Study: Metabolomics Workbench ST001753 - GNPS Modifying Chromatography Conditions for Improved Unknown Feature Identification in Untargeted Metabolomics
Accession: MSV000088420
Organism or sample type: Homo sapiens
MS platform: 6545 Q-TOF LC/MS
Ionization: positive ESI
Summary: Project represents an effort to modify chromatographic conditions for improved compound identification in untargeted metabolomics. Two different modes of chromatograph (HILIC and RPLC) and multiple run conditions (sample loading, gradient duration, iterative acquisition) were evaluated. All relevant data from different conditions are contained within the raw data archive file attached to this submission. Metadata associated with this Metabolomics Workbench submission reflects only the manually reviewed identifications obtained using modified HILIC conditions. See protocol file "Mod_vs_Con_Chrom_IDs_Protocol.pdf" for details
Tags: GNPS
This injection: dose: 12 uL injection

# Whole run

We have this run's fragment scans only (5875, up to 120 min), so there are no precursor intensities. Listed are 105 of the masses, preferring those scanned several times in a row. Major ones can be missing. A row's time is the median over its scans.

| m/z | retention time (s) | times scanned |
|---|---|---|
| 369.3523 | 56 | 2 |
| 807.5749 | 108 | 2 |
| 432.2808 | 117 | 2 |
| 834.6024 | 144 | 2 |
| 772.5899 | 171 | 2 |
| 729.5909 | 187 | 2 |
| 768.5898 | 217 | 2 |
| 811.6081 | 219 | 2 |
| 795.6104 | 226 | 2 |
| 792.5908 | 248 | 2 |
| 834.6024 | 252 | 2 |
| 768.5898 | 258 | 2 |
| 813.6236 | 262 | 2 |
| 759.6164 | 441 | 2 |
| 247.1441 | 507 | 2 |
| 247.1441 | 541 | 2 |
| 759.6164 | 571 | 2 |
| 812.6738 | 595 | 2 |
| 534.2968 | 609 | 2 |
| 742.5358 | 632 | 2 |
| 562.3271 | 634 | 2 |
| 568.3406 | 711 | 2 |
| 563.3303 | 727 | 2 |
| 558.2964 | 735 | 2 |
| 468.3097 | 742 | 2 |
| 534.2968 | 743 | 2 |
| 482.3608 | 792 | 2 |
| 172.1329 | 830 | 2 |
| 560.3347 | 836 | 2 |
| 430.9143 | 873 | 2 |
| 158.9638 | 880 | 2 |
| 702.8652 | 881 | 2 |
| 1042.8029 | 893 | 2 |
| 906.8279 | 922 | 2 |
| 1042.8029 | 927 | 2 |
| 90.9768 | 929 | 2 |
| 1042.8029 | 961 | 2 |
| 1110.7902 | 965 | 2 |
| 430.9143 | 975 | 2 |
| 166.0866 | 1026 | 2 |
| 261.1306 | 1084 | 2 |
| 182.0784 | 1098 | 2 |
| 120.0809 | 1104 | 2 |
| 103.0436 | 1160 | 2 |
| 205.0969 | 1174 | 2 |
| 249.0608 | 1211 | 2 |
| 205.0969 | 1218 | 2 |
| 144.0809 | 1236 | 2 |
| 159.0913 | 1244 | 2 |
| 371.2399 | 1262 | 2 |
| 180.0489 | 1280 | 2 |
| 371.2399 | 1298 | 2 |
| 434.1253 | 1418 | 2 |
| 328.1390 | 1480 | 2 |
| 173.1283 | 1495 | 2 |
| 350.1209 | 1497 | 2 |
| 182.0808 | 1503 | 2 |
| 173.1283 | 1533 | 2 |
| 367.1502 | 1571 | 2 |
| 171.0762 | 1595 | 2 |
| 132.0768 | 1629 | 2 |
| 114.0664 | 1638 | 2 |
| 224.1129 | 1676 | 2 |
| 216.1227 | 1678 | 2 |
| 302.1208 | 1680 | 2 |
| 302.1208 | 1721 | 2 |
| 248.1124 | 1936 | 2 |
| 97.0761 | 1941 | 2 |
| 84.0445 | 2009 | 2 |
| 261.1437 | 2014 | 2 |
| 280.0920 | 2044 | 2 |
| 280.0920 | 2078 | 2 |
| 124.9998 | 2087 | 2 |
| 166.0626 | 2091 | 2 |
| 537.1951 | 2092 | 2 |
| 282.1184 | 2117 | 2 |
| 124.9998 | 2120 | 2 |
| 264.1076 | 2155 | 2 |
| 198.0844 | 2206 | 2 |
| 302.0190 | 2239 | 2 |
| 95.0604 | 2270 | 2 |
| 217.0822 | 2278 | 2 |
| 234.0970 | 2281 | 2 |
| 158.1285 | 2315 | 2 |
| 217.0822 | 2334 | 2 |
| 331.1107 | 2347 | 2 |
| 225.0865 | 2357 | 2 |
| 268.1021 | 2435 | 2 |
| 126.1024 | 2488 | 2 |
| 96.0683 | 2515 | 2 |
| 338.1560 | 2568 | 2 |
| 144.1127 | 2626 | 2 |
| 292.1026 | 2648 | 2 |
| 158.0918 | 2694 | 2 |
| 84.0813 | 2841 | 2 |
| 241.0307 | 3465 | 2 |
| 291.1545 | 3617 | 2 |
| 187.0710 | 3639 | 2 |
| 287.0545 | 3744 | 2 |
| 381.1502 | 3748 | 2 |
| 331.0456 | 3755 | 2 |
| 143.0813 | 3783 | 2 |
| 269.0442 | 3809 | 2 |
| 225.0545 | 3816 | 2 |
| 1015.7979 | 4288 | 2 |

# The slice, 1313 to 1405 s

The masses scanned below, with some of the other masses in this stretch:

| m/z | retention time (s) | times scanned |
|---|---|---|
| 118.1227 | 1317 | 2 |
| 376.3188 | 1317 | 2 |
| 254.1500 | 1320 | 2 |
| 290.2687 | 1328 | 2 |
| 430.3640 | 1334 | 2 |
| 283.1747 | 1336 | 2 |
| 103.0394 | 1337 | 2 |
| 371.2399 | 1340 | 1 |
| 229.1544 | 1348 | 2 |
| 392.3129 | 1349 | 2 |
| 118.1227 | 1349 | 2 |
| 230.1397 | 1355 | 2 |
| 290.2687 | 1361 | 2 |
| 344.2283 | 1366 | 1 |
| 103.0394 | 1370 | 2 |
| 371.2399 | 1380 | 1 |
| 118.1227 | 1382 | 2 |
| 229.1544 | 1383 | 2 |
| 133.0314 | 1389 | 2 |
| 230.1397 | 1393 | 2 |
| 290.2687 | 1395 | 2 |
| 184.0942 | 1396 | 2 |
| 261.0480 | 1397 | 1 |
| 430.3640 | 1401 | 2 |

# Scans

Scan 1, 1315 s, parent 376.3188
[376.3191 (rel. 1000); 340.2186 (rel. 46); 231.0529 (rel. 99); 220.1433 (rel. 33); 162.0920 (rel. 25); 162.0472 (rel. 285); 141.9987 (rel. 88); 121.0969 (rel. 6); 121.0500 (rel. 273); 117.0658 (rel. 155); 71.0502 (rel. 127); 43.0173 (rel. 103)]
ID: Low-mass fragments fit 117.0658 C4H9N2O2+, 43.0173 C2H3O+.

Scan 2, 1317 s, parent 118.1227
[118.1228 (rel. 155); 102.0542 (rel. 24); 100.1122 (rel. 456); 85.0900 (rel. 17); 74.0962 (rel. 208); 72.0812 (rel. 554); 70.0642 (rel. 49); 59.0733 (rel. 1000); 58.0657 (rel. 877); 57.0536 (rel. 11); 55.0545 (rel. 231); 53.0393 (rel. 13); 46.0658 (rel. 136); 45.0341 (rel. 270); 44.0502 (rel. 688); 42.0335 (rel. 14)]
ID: Likely N,N-Diethylethanolamine, CCN(CC)CCO (C6H15NO, [M+H]+).
Chance of each structure for C6H15NO [M+H]+: N,N-Diethylethanolamine, CCN(CC)CCO 80%; none of these 20%
Annotated peaks: 44.0502 C2H6N+ loss of C4H10O; 45.0341 C2H5O+ loss of C4H11N; 46.0658 C2H8N+ loss of C4H8O; 55.0545 C4H7+; 58.0657 C3H8N+ loss of C3H8O; 70.0642 C4H8N+; 72.0812 C4H10N+ loss of C2H6O; 74.0962 C4H12N+ loss of C2H4O; 100.1122 C6H14N+ loss of H2O; 118.1228 C6H16NO+ precursor

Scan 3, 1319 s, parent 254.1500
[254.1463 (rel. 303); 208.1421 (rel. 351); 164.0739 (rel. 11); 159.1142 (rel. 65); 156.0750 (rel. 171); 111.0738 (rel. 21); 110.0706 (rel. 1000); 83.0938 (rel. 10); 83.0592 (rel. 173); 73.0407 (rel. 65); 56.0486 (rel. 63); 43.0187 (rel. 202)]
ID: Ion formula probably C12H20N3O3+. A better scan would help confirm this.
Chance of each structure for C12H19N3O3 [M+H]+: CC(C)CCC(=O)NC(Cc1cnc[nH]1)C(=O)O (in silico) 6%; 2-(hexanoylamino)-3-(1H-imidazol-5-yl)propanoic acid, CCCCCC(=O)NC(Cc1cnc[nH]1)C(=O)O 4%; none of these 90%
Annotated peaks: 43.0187 C2H3O+; 56.0486 C3H6N+ loss of C9H14N2O3; 110.0706 C5H8N3+ loss of C7H12O3

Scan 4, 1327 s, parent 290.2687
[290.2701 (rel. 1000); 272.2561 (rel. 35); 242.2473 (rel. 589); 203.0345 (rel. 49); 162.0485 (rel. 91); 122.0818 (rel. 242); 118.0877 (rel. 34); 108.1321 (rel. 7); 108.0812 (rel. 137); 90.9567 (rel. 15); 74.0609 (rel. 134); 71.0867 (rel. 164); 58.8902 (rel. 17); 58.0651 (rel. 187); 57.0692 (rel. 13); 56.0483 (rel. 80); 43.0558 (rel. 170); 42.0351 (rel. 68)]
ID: Tentatively N,N-bis(2-hydroxyethyl)dodecan-1-amine oxide, CCCCCCCCCCCC[N+]([O-])(CCO)CCO or a related isomer (C16H35NO3, [M+H]+). A better scan would help confirm this.
Annotated peaks: 58.0651 C3H8N+; 74.0609 C3H8NO+; 108.0812 C7H10N+; 122.0818 C4H12NO3+ loss of C12H24; 242.2473 C15H32NO+ loss of CH4O2; 290.2701 C16H36NO3+ precursor

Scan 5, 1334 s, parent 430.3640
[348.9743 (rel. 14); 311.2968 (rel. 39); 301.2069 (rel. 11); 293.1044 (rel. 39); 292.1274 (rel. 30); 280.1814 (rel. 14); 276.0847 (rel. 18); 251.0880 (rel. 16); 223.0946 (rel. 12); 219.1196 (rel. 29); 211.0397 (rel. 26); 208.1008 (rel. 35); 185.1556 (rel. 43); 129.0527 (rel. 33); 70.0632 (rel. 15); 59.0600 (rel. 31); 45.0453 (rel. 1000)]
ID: Candidate ion formulas, none certain: C23H48N3O4+ 0.31.

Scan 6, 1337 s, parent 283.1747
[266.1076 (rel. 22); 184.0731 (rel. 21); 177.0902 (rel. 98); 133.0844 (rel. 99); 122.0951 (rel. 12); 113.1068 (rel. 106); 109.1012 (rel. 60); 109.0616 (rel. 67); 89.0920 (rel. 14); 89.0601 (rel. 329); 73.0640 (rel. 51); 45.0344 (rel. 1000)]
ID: Low-mass fragments fit 113.1068 C6H13N2+, 89.0601 C4H9O2+.

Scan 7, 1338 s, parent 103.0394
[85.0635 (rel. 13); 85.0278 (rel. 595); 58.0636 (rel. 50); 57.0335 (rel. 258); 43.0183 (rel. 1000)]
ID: [M+H]+ of C4H6O3; best candidate, uncertain: Acetoacetic acid, CC(=O)CC(=O)O.
Chance of each structure for C4H6O3 [M+H]+: Acetoacetic acid, CC(=O)CC(=O)O 60%; none of these 40%
Annotated peaks: 43.0183 C2H3O+ loss of C2H4O2; 57.0335 C3H5O+ loss of CH2O2; 85.0278 C4H5O2+ loss of H2O

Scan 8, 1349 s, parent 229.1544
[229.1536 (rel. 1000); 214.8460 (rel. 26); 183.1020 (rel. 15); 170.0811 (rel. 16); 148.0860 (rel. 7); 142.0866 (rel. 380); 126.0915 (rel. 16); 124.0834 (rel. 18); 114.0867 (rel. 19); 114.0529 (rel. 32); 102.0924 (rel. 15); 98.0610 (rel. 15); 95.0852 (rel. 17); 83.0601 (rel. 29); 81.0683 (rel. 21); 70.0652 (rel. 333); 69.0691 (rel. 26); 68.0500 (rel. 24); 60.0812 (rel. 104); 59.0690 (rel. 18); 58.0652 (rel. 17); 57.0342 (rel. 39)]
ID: [M]+ of C11H21N2O3; best candidate, uncertain: Tmap, CC(C(=O)N1CCCC1C(=O)[O-])[N+](C)(C)C. Likely class: Carboxylic acids and derivatives.
Chance of each structure for C11H20N2O3 [M]+: Tmap, CC(C(=O)N1CCCC1C(=O)[O-])[N+](C)(C)C 67%; none of these 33%
Annotated peaks: 57.0342 C3H5O+ loss of C8H16N2O2; 58.0652 C3H8N+ loss of C8H13NO3; 60.0812 C3H10N+ loss of C8H11NO3; 68.0500 C4H6N+ loss of C7H15NO3; 69.0691 C5H9+ loss of C6H12N2O3; 70.0652 C4H8N+ loss of C7H13NO3; 83.0601 C4H7N2+ loss of C7H14O3; 95.0852 C7H11+ loss of C4H10N2O3; 126.0915 C7H12NO+ loss of C4H9NO2; 142.0866 C7H12NO2+ loss of C4H9NO; 170.0811 C8H12NO3+ loss of C3H9N; 183.1020 C10H15O3+ loss of CH6N2; 229.1536 C11H21N2O3+ precursor

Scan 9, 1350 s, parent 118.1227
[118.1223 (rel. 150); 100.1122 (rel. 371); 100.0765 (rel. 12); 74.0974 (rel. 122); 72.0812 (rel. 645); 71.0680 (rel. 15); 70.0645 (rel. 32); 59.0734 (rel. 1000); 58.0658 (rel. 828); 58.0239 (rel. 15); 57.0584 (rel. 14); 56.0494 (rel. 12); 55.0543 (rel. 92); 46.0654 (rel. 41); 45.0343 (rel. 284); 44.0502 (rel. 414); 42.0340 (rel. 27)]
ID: Likely N,N-Diethylethanolamine, CCN(CC)CCO (C6H15NO, [M+H]+). Likely class: Organonitrogen compounds.
Chance of each structure for C6H15NO [M+H]+: N,N-Diethylethanolamine, CCN(CC)CCO 80%; none of these 20%
Annotated peaks: 44.0502 C2H6N+ loss of C4H10O; 45.0343 C2H5O+ loss of C4H11N; 46.0654 C2H8N+ loss of C4H8O; 55.0543 C4H7+; 58.0658 C3H8N+ loss of C3H8O; 72.0812 C4H10N+ loss of C2H6O; 100.1122 C6H14N+ loss of H2O; 118.1223 C6H16NO+ precursor

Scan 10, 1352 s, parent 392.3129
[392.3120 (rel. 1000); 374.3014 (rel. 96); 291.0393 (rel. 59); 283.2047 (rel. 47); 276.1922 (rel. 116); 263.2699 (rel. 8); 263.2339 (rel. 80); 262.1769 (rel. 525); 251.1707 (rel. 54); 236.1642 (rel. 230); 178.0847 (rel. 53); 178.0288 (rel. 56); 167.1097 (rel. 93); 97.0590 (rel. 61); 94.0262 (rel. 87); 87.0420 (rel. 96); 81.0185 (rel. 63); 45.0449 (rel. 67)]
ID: Mass differences fit H2O to 374.3014. Candidate ion formulas, none certain: C19H42N3O5+ 0.27.

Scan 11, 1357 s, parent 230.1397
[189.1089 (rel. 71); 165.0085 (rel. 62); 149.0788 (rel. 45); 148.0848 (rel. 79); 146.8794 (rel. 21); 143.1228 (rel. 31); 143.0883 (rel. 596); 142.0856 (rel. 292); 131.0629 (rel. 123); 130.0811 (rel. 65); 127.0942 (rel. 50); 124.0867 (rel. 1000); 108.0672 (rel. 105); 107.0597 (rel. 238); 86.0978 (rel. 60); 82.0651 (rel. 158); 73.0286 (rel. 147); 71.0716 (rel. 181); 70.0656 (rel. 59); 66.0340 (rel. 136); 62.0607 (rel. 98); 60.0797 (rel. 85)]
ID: Low-mass fragments fit 124.0867 C6H10N3+, 107.0597 C6H7N2+, 82.0651 C5H8N+, 73.0286 C3H5O2+, 70.0656 C4H8N+, 66.0340 C4H4N+, 62.0607 C2H8NO+.

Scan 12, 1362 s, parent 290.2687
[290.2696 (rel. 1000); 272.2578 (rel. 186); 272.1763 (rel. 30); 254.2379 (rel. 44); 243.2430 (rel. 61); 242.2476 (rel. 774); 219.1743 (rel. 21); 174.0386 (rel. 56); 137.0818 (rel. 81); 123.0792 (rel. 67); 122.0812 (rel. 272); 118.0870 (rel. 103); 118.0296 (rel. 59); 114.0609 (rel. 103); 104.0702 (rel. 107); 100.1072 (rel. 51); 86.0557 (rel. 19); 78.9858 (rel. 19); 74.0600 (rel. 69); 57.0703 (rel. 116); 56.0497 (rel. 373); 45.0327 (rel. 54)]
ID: C16H36NO3+; most likely C16H35NO3 as [M+H]+. No structure assigned.
Chance of each structure for C16H35NO3 [M+H]+: N,N-bis(2-hydroxyethyl)dodecan-1-amine oxide, CCCCCCCCCCCC[N+]([O-])(CCO)CCO 38%; none of these 62%
Annotated peaks: 45.0327 C2H5O+; 56.0497 C3H6N+; 57.0703 C4H9+; 74.0600 C3H8NO+; 104.0702 C4H10NO2+ loss of C12H26O; 118.0870 C5H12NO2+ loss of C11H24O; 122.0812 C4H12NO3+ loss of C12H24; 242.2476 C15H32NO+ loss of CH4O2; 272.2578 C16H34NO2+ loss of H2O; 290.2696 C16H36NO3+ precursor

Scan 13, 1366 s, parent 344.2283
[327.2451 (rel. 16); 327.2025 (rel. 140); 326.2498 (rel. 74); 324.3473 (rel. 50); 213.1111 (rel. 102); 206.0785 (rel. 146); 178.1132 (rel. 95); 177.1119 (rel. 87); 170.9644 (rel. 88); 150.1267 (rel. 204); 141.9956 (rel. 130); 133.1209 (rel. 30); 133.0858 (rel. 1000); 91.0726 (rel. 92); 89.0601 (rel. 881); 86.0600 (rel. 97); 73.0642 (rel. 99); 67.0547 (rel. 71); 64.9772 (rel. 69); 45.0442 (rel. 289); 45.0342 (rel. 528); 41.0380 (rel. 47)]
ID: Ion formula C14H34NO8+; adduct and structure open. Likely class: Organooxygen compounds.
Annotated peaks: 41.0380 C3H5+; 45.0342 C2H5O+; 67.0547 C5H7+; 73.0642 C4H9O+; 89.0601 C4H9O2+; 133.0858 C6H13O3+; 150.1267 C10H16N+; 177.1119 C8H17O4+; 213.1111 C11H17O4+; 327.2025 C14H31O8+ loss of NH3

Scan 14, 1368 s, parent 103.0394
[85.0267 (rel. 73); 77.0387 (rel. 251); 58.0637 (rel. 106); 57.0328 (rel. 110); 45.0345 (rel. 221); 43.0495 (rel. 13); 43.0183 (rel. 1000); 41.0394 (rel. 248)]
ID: [M+H]+ of C4H6O3; best candidate, uncertain: Acetoacetic acid, CC(=O)CC(=O)O.
Chance of each structure for C4H6O3 [M+H]+: Acetoacetic acid, CC(=O)CC(=O)O 62%; none of these 38%
Annotated peaks: 41.0394 C3H5+ loss of CH2O3; 43.0183 C2H3O+ loss of C2H4O2; 57.0328 C3H5O+ loss of CH2O2

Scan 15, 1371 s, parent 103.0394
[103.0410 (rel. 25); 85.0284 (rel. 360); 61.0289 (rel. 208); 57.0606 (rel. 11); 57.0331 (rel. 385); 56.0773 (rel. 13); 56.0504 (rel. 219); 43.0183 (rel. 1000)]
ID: Ion formula C4H7O3+; adduct and structure open.
Annotated peaks: 43.0183 C2H3O+ loss of C2H4O2; 57.0331 C3H5O+ loss of CH2O2; 61.0289 C2H5O2+ loss of C2H2O; 85.0284 C4H5O2+ loss of H2O

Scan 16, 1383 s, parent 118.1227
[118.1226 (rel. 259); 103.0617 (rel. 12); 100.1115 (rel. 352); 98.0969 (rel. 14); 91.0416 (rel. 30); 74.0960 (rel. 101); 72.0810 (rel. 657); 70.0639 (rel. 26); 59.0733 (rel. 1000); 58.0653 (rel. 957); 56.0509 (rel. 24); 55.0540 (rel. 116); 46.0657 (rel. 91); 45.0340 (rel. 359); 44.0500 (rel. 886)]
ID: Likely N,N-Diethylethanolamine, CCN(CC)CCO (C6H15NO, [M+H]+).
Chance of each structure for C6H15NO [M+H]+: N,N-Diethylethanolamine, CCN(CC)CCO 80%; none of these 20%
Annotated peaks: 44.0500 C2H6N+ loss of C4H10O; 45.0340 C2H5O+ loss of C4H11N; 46.0657 C2H8N+ loss of C4H8O; 55.0540 C4H7+; 58.0653 C3H8N+ loss of C3H8O; 72.0810 C4H10N+ loss of C2H6O; 74.0960 C4H12N+ loss of C2H4O; 100.1115 C6H14N+ loss of H2O; 118.1226 C6H16NO+ precursor

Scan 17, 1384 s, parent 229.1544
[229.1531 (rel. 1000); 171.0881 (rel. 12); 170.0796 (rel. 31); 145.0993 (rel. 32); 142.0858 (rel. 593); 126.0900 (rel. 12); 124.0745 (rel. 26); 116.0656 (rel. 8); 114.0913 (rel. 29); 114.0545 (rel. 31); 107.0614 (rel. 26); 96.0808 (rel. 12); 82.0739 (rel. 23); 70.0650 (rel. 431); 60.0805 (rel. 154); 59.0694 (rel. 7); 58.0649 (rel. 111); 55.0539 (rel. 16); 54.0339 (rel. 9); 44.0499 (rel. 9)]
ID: [M]+ of C11H21N2O3; best candidate, uncertain: Tmap, CC(C(=O)N1CCCC1C(=O)[O-])[N+](C)(C)C.
Chance of each structure for C11H20N2O3 [M]+: Tmap, CC(C(=O)N1CCCC1C(=O)[O-])[N+](C)(C)C 70%; none of these 30%
Annotated peaks: 58.0649 C3H8N+ loss of C8H13NO3; 60.0805 C3H10N+ loss of C8H11NO3; 70.0650 C4H8N+ loss of C7H13NO3; 114.0545 C5H8NO2+ loss of C6H13NO; 114.0913 C6H12NO+ loss of C5H9NO2; 142.0858 C7H12NO2+ loss of C4H9NO; 229.1531 C11H21N2O3+ precursor

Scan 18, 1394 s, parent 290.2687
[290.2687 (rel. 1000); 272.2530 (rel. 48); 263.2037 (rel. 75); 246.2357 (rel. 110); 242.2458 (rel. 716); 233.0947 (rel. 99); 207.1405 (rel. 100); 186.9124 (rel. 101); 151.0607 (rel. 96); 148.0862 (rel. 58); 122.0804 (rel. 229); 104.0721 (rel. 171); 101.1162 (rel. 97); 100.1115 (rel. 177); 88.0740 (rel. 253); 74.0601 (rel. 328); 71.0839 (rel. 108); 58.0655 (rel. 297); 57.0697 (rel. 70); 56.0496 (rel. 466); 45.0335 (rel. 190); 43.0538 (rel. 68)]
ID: Ion formula probably C16H36NO3+.

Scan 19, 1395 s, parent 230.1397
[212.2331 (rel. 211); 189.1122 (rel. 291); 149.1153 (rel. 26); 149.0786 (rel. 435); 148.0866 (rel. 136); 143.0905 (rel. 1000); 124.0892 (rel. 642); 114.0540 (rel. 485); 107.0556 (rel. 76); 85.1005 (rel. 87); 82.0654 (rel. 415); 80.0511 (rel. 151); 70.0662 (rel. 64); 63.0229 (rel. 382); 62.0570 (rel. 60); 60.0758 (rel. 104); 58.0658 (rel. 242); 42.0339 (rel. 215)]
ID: Low-mass fragments fit 148.0866 C8H10N3+, 85.1005 C6H13+, 82.0654 C5H8N+, 58.0658 C3H8N+, 42.0339 C2H4N+.

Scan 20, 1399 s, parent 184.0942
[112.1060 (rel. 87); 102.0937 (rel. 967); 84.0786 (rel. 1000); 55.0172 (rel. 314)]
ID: Ion formula probably C7H15NNaO3+. A better scan would help confirm this.

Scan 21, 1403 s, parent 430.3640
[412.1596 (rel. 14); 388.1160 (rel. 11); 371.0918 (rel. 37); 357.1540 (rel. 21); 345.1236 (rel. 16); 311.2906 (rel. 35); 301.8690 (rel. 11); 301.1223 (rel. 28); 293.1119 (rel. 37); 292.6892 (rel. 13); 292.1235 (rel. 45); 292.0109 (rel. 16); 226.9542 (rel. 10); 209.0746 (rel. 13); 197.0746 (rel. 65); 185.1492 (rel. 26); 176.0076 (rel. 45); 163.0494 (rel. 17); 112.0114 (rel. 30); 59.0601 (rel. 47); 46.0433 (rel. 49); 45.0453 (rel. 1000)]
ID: Candidate ion formulas, none certain: C23H48N3O4+ 0.08.

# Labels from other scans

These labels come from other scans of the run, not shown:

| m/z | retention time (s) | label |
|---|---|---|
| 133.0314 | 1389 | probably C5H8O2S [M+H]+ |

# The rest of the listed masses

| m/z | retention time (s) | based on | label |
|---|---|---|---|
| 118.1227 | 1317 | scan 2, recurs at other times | likely N,N-Diethylethanolamine, C6H15NO [M+H]+, usually a lab contaminant (perhaps background, or a peak's tail) |
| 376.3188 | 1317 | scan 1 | unlabelled |
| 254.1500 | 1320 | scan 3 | tentatively C12H20N3O3+ |
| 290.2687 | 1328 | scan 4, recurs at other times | tentatively N,N-bis(2-hydroxyethyl)dodecan-1-amine oxide or an isomer, C16H35NO3 [M+H]+, usually a lab contaminant (perhaps background, or a peak's tail) |
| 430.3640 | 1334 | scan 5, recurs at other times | unlabelled (perhaps background, or a peak's tail) |
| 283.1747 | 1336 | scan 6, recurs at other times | unlabelled (perhaps background, or a peak's tail) |
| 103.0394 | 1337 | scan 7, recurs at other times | tentatively Acetoacetic acid, C4H6O3 [M+H]+ (perhaps background, or a peak's tail) |
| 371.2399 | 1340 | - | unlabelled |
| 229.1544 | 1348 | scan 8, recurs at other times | tentatively Tmap, C11H21N2O3 [M]+ (perhaps background, or a peak's tail) |
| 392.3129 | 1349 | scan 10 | unlabelled |
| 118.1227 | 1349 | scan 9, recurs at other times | likely N,N-Diethylethanolamine, C6H15NO [M+H]+, usually a lab contaminant (perhaps background, or a peak's tail) |
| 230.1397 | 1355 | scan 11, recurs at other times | unlabelled (perhaps background, or a peak's tail) |
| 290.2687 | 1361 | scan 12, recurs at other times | probably C16H35NO3 [M+H]+ (perhaps background, or a peak's tail) |
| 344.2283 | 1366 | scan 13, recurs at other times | C14H34NO8+ (perhaps background, or a peak's tail) |
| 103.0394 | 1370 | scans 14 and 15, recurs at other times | tentatively Acetoacetic acid, C4H6O3 [M+H]+ (perhaps background, or a peak's tail) |
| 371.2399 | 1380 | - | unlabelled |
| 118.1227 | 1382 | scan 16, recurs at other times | likely N,N-Diethylethanolamine, C6H15NO [M+H]+, usually a lab contaminant (perhaps background, or a peak's tail) |
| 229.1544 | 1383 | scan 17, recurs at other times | tentatively Tmap, C11H21N2O3 [M]+ (perhaps background, or a peak's tail) |
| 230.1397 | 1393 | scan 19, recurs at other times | unlabelled (perhaps background, or a peak's tail) |
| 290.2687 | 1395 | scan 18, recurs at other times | tentatively C16H36NO3+ (perhaps background, or a peak's tail) |
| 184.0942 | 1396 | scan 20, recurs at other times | tentatively C7H15NNaO3+ (perhaps background, or a peak's tail) |
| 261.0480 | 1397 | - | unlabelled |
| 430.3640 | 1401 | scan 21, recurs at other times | unlabelled (perhaps background, or a peak's tail) |